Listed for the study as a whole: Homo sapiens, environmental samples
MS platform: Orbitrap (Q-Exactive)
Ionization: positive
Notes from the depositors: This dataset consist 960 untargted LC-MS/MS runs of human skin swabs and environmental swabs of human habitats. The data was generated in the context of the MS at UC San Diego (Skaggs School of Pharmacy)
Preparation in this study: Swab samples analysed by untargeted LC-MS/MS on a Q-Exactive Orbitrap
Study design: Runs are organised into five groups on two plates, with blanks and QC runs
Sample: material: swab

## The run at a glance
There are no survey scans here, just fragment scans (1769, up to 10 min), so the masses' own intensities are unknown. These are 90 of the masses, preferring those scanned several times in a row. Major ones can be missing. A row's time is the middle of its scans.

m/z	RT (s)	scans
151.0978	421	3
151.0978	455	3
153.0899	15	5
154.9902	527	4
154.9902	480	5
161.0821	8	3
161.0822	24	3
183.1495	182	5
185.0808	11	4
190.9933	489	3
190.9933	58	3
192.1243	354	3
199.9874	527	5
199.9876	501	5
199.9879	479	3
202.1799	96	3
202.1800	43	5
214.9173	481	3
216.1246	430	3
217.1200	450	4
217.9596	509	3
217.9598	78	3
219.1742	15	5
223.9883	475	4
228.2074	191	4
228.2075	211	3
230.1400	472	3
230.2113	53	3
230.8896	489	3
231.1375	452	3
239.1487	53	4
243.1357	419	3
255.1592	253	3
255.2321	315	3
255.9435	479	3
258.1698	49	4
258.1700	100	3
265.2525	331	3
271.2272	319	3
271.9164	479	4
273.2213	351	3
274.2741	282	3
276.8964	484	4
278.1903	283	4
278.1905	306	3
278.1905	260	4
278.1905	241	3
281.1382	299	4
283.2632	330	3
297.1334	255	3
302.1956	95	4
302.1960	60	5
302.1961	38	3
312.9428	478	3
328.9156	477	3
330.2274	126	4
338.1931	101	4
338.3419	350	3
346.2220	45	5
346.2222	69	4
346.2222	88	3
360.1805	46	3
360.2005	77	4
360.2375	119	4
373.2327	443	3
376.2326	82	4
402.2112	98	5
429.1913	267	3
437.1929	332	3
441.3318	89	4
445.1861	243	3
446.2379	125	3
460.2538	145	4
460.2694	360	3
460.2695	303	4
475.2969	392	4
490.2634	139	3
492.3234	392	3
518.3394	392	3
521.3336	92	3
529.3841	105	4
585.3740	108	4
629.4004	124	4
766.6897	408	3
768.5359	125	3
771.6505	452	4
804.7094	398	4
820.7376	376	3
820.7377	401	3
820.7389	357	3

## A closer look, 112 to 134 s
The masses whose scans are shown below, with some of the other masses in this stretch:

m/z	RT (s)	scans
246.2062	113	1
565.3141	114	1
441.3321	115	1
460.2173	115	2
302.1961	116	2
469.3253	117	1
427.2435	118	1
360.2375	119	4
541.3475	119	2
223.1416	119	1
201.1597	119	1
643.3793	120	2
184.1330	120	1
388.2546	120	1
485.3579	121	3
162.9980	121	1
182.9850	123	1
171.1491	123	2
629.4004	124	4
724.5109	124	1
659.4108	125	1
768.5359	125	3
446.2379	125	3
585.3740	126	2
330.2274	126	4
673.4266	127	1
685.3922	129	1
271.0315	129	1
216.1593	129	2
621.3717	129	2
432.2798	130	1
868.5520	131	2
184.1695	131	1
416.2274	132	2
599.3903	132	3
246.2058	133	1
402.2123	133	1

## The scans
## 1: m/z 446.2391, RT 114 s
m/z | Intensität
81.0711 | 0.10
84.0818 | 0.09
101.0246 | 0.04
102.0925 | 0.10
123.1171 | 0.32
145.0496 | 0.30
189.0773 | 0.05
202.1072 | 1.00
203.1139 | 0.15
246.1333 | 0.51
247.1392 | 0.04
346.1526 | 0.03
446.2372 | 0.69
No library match. Formula: undetermined. Small ions: 102.0925 C5H12NO+, 84.0818 C5H10N+.

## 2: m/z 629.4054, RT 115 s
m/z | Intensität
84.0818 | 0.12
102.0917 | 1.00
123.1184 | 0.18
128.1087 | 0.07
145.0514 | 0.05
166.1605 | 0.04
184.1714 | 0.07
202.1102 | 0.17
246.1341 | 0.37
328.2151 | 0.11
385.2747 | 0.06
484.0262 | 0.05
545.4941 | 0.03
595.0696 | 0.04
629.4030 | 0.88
Best ion formula, uncertain: C32H57N2O10+. Confidence 0.60.
Peak assignments:
  84.0818: C5H10N+
  102.0917: C5H12NO+
  202.1102: C12H14N2O+•
  246.1341: C11H20NO5+
  328.2151: C20H28N2O2+•
  629.4030: C32H57N2O10+ (precursor)
Candidates for C32H56N2O10 [M+H]+, with the chance of each:
  CC1(C)CC(OC(=O)CCC(=O)OCCOC(=O)CCC(=O)OC2CC(C)(C)N(CCO)C(C)(C)C2)CC(C)(C)N1CCO (in silico) 14%
  something else 86%

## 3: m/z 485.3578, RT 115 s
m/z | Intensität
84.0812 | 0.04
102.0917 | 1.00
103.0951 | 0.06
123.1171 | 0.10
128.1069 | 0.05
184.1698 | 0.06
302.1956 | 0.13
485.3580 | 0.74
[M+H]+ of C26H48N2O6, probably CC1(C)CC(OC(=O)CCC(=O)OC2CC(C)(C)N(CCO)C(C)(C)C2)CC(C)(C)N1CCO. Confidence 0.72. Class: Piperidines.
Peak assignments:
  84.0812: C5H10N+ tetrahydropyridinium (piperidine type)
  102.0917: C5H12NO+
  128.1069: C7H14NO+
  184.1698: C11H22NO+
  485.3580: C26H49N2O6+ (precursor)
Candidates for C26H48N2O6 [M+H]+, with the chance of each:
  CC1(C)CC(OC(=O)CCC(=O)OC2CC(C)(C)N(CCO)C(C)(C)C2)CC(C)(C)N1CCO 72%
  CCON1C(C)(C)CC(OC(=O)CCC(=O)OC2CC(C)(C)N(OCC)C(C)(C)C2)CC1(C)C 4%
  something else 24%

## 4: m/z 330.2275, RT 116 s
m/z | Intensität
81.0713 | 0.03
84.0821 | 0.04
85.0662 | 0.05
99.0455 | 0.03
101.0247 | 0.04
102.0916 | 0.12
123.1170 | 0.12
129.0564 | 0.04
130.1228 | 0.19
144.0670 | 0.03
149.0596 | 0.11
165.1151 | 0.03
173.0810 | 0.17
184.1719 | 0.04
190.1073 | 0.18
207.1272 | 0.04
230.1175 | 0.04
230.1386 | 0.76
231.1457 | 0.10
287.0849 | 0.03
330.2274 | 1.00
Ion C17H32NO5+, likely [M+H]+ of C17H31NO5; structure open. Confidence 0.81.
Peak assignments:
  102.0916: C5H12NO+
  130.1228: C7H16NO+
  149.0596: C9H9O2+
  173.0810: C8H13O4+ loss of C9H19NO
  190.1073: C8H16NO4+ loss of C9H16O
  230.1386: C11H20NO4+ loss of C6H12O
  330.2274: C17H32NO5+ (precursor)
Candidates for C17H31NO5 [M+H]+, with the chance of each:
  CCOC(=O)CCC(=O)OCCN1C(C)(C)CC(O)CC1(C)C (in silico) 15%
  CCOC(=O)CCC(=O)OC(C)N1C(C)(C)CC(O)CC1(C)C 9%
  something else 76%

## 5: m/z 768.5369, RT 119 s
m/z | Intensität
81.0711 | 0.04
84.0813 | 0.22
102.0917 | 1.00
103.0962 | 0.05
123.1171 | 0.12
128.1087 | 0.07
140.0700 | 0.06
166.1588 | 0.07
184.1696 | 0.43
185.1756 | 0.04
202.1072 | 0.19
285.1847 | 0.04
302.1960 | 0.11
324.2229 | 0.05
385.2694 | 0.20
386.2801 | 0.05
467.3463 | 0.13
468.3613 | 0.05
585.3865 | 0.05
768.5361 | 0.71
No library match. Formula: undetermined. Small ions: 102.0917 C5H12NO+, 84.0813 C5H10N+. Commonly read as 84.0813 (lysine or pipecolate immonium), though other structures fit.

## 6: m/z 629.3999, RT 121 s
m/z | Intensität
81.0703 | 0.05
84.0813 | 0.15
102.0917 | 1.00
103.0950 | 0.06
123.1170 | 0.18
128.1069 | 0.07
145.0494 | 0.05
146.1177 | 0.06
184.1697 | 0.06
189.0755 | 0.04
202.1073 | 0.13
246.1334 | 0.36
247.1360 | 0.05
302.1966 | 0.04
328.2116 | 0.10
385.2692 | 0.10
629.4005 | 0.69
Best ion formula, uncertain: C32H57N2O10+. Confidence 0.60.
Peak assignments:
  81.0703: C6H9+
  84.0813: C5H10N+
  102.0917: C5H12NO+
  128.1069: C7H14NO+
  145.0494: C6H9O4+
  146.1177: C7H16NO2+
  184.1697: C11H22NO+
  189.0755: C8H13O5+
  202.1073: C9H16NO4+
  246.1334: C11H20NO5+
  328.2116: C17H30NO5+
  385.2692: C20H37N2O5+
  629.4005: C32H57N2O10+ (precursor)
Candidates for C32H56N2O10 [M+H]+, with the chance of each:
  CC1(C)CC(OC(=O)CCC(=O)OCCOC(=O)CCC(=O)OC2CC(C)(C)N(CCO)C(C)(C)C2)CC(C)(C)N1CCO (in silico) 14%
  something else 86%

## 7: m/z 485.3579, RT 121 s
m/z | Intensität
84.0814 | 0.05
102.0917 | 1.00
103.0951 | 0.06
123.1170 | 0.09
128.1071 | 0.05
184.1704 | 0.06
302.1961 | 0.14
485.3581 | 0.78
[M+H]+ of C26H48N2O6, probably CC1(C)CC(OC(=O)CCC(=O)OC2CC(C)(C)N(CCO)C(C)(C)C2)CC(C)(C)N1CCO. Confidence 0.72. Class: Piperidines.
Peak assignments:
  84.0814: C5H10N+ tetrahydropyridinium (piperidine type)
  102.0917: C5H12NO+
  128.1071: C7H14NO+
  184.1704: C11H22NO+
  302.1961: C15H28NO5+ loss of C11H21NO
  485.3581: C26H49N2O6+ (precursor)
Candidates for C26H48N2O6 [M+H]+, with the chance of each:
  CC1(C)CC(OC(=O)CCC(=O)OC2CC(C)(C)N(CCO)C(C)(C)C2)CC(C)(C)N1CCO 72%
  CCON1C(C)(C)CC(OC(=O)CCC(=O)OC2CC(C)(C)N(OCC)C(C)(C)C2)CC1(C)C 4%
  something else 24%

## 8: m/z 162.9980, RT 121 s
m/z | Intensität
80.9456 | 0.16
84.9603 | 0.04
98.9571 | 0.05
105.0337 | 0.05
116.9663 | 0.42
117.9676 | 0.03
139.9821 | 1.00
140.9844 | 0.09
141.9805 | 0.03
Reads as inorganic or metal-containing ion. Confidence 0.80.

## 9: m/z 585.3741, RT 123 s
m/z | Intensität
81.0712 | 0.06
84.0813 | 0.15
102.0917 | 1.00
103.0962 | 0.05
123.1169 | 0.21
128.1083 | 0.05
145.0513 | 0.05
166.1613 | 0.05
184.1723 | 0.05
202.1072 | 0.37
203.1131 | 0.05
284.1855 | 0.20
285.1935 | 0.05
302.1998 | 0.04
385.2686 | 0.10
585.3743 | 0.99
Best ion formula, uncertain: C30H53N2O9+. Confidence 0.69.
Peak assignments:
  81.0712: C6H9+
  84.0813: C5H10N+
  102.0917: C5H12NO+
  128.1083: C7H14NO+
  202.1072: C9H16NO4+
  284.1855: C15H26NO4+
  585.3743: C30H53N2O9+ (precursor)
Candidates for C30H52N2O9 [M+H]+, with the chance of each:
  CC1(C)CC(OC(=O)CCC(=O)OC2CC(C)(C)N(CCOC(=O)CCC(=O)O)C(C)(C)C2)CC(C)(C)N1CCO (in silico) 10%
  something else 90%

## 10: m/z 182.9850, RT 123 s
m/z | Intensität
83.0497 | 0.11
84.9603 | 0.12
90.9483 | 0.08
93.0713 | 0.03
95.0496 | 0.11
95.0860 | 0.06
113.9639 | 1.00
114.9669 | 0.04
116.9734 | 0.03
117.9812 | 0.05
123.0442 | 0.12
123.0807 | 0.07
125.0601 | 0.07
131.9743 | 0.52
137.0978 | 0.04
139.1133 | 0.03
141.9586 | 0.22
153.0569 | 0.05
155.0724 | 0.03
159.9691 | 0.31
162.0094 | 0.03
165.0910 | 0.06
Reads as iron adduct ion (FeC5H7N2O2+). This scan alone may not settle the call. Confidence 0.92.

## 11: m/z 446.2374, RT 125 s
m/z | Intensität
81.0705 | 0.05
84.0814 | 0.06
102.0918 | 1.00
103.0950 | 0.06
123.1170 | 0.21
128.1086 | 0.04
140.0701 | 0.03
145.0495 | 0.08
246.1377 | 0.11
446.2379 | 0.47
Best ion formula, uncertain: C21H36NO9+. Confidence 0.52.
Peak assignments:
  81.0705: C6H9+
  84.0814: C5H10N+
  102.0918: C5H12NO+
  145.0495: C6H9O4+
  446.2379: C21H36NO9+ (precursor)
Candidates for C21H35NO9 [M+H]+, with the chance of each:
  CC1(C)CC(OC(=O)CCC(=O)OCCOC(=O)CCC(=O)O)CC(C)(C)N1CCO (in silico) 21%
  something else 79%

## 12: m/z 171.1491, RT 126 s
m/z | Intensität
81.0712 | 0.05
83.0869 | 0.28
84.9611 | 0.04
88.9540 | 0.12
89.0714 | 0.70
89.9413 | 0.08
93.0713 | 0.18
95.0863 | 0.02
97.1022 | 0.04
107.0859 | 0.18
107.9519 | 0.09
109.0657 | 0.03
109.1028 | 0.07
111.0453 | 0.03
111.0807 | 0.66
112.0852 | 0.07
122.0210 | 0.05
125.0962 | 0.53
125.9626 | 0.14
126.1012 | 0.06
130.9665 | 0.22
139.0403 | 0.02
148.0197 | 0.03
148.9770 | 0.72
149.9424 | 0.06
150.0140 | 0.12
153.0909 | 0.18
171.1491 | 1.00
Best ion formula, uncertain: C9H19N2O+.

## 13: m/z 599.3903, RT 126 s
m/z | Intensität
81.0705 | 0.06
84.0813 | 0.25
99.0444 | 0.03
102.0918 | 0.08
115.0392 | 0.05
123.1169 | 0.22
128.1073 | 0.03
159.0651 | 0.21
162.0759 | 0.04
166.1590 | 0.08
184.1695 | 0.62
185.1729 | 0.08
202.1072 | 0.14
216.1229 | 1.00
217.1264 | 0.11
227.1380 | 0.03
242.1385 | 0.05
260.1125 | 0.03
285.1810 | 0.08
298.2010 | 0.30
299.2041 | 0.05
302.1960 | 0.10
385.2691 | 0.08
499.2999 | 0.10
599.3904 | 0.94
Best ion formula, uncertain: C31H55N2O9+. Confidence 0.67.
Peak assignments:
  81.0705: C6H9+
  84.0813: C5H10N+
  102.0918: C5H12NO+
  115.0392: C5H7O3+
  159.0651: C7H11O4+
  162.0759: C6H12NO4+
  166.1590: C11H20N+
  184.1695: C11H22NO+
  202.1072: C9H16NO4+
  216.1229: C10H18NO4+
  242.1385: C12H20NO4+
  285.1810: C14H25N2O4+
  298.2010: C16H28NO4+
  302.1960: C15H28NO5+
  599.3904: C31H55N2O9+ (precursor)

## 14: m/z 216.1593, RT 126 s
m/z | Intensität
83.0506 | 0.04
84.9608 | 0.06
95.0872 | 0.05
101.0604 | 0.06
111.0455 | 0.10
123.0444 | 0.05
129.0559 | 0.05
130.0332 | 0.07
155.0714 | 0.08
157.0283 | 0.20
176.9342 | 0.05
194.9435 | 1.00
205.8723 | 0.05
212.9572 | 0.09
Ion formula C11H22NO3+; adduct and structure open. This scan alone may not settle the call. Much of the strong signal is not assigned to this ion.

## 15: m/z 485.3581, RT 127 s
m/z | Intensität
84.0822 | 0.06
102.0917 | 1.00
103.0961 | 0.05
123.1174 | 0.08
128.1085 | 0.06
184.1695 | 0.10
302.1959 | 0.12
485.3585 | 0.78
[M+H]+ of C26H48N2O6, probably CC1(C)CC(OC(=O)CCC(=O)OC2CC(C)(C)N(CCO)C(C)(C)C2)CC(C)(C)N1CCO. Confidence 0.72. Class: Piperidines.
Peak assignments:
  102.0917: C5H12NO+
  184.1695: C11H22NO+
  302.1959: C15H28NO5+ loss of C11H21NO
  485.3585: C26H49N2O6+ (precursor)
Candidates for C26H48N2O6 [M+H]+, with the chance of each:
  CC1(C)CC(OC(=O)CCC(=O)OC2CC(C)(C)N(CCO)C(C)(C)C2)CC(C)(C)N1CCO 72%
  CCON1C(C)(C)CC(OC(=O)CCC(=O)OC2CC(C)(C)N(OCC)C(C)(C)C2)CC1(C)C 4%
  something else 24%

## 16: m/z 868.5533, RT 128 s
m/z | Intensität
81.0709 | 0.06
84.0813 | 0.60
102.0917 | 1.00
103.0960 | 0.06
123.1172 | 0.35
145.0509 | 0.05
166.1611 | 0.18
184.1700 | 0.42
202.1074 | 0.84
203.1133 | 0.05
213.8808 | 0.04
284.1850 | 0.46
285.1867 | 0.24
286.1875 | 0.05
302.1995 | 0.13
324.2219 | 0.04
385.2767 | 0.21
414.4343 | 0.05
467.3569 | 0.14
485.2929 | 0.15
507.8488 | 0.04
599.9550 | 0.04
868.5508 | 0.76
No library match. Formula: undetermined. Small ions: 102.0917 C5H12NO+, 84.0813 C5H10N+, 81.0709 C6H9+. Commonly read as 84.0813 (lysine or pipecolate immonium), though other structures fit.

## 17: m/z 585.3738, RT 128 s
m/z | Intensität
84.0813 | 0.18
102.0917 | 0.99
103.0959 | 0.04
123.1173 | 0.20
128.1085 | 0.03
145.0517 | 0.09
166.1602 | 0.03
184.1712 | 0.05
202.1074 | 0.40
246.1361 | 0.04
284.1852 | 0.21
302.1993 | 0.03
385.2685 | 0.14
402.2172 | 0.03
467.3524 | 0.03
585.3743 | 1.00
Best ion formula, uncertain: C30H53N2O9+. Confidence 0.69.
Peak assignments:
  84.0813: C5H10N+
  102.0917: C5H12NO+
  184.1712: C11H22NO+
  202.1074: C9H16NO4+
  284.1852: C15H26NO4+
  585.3743: C30H53N2O9+ (precursor)
Candidates for C30H52N2O9 [M+H]+, with the chance of each:
  CC1(C)CC(OC(=O)CCC(=O)OC2CC(C)(C)N(CCOC(=O)CCC(=O)O)C(C)(C)C2)CC(C)(C)N1CCO (in silico) 10%
  something else 90%

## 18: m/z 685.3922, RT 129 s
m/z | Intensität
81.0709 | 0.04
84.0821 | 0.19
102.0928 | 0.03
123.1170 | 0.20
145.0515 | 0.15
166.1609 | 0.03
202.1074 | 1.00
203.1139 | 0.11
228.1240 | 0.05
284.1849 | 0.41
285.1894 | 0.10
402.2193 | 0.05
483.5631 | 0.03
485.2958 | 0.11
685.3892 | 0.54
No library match. Formula: undetermined. Small ions: 145.0515 C7H5N4+.

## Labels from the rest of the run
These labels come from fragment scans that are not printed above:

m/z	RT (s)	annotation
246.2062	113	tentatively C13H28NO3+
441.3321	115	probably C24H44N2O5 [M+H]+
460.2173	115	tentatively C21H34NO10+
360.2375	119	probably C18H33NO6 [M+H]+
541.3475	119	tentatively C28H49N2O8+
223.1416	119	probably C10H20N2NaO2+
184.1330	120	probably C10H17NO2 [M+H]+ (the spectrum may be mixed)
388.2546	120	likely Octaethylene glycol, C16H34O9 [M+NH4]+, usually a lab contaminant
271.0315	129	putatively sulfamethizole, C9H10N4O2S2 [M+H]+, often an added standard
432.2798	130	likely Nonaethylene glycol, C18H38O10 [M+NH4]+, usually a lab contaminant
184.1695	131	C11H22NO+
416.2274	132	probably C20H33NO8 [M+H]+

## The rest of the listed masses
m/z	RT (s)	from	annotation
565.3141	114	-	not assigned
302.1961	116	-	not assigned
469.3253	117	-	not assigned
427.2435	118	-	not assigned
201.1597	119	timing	probably [M+NH4]+ of the molecule that gives 184.1330 (C10H17NO2)
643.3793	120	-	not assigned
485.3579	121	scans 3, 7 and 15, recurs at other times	likely CC1(C)CC(OC(=O)CCC(=O)OC2CC(C)(C)N(CCO)C(C)(C)C2)CC(C)(C)N1CCO, C26H48N2O6 [M+H]+, usually a lab contaminant (perhaps background, or a peak's tail)
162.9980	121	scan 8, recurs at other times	probably an inorganic or metal-containing ion (perhaps background, or a peak's tail)
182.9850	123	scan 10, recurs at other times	probably an iron adduct ion (perhaps background, or a peak's tail)
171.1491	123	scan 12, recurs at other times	tentatively C9H19N2O+ (perhaps background, or a peak's tail)
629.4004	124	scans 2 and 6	tentatively C32H57N2O10+
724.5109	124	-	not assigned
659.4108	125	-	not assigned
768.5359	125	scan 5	not assigned
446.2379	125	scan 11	tentatively C21H36NO9+
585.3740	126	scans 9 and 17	tentatively C30H53N2O9+
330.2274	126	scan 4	probably C17H31NO5 [M+H]+
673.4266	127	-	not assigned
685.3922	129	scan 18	not assigned
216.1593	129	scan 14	probably C11H22NO3+ (the spectrum may be mixed)
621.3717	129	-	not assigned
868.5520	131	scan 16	not assigned
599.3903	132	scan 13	tentatively C31H55N2O9+
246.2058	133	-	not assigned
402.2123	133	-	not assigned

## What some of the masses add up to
- At 120 s, 2 masses probably come from one molecule, C10H17NO2: 184.1330 [M+H]+ and 201.1597 [M+NH4]+.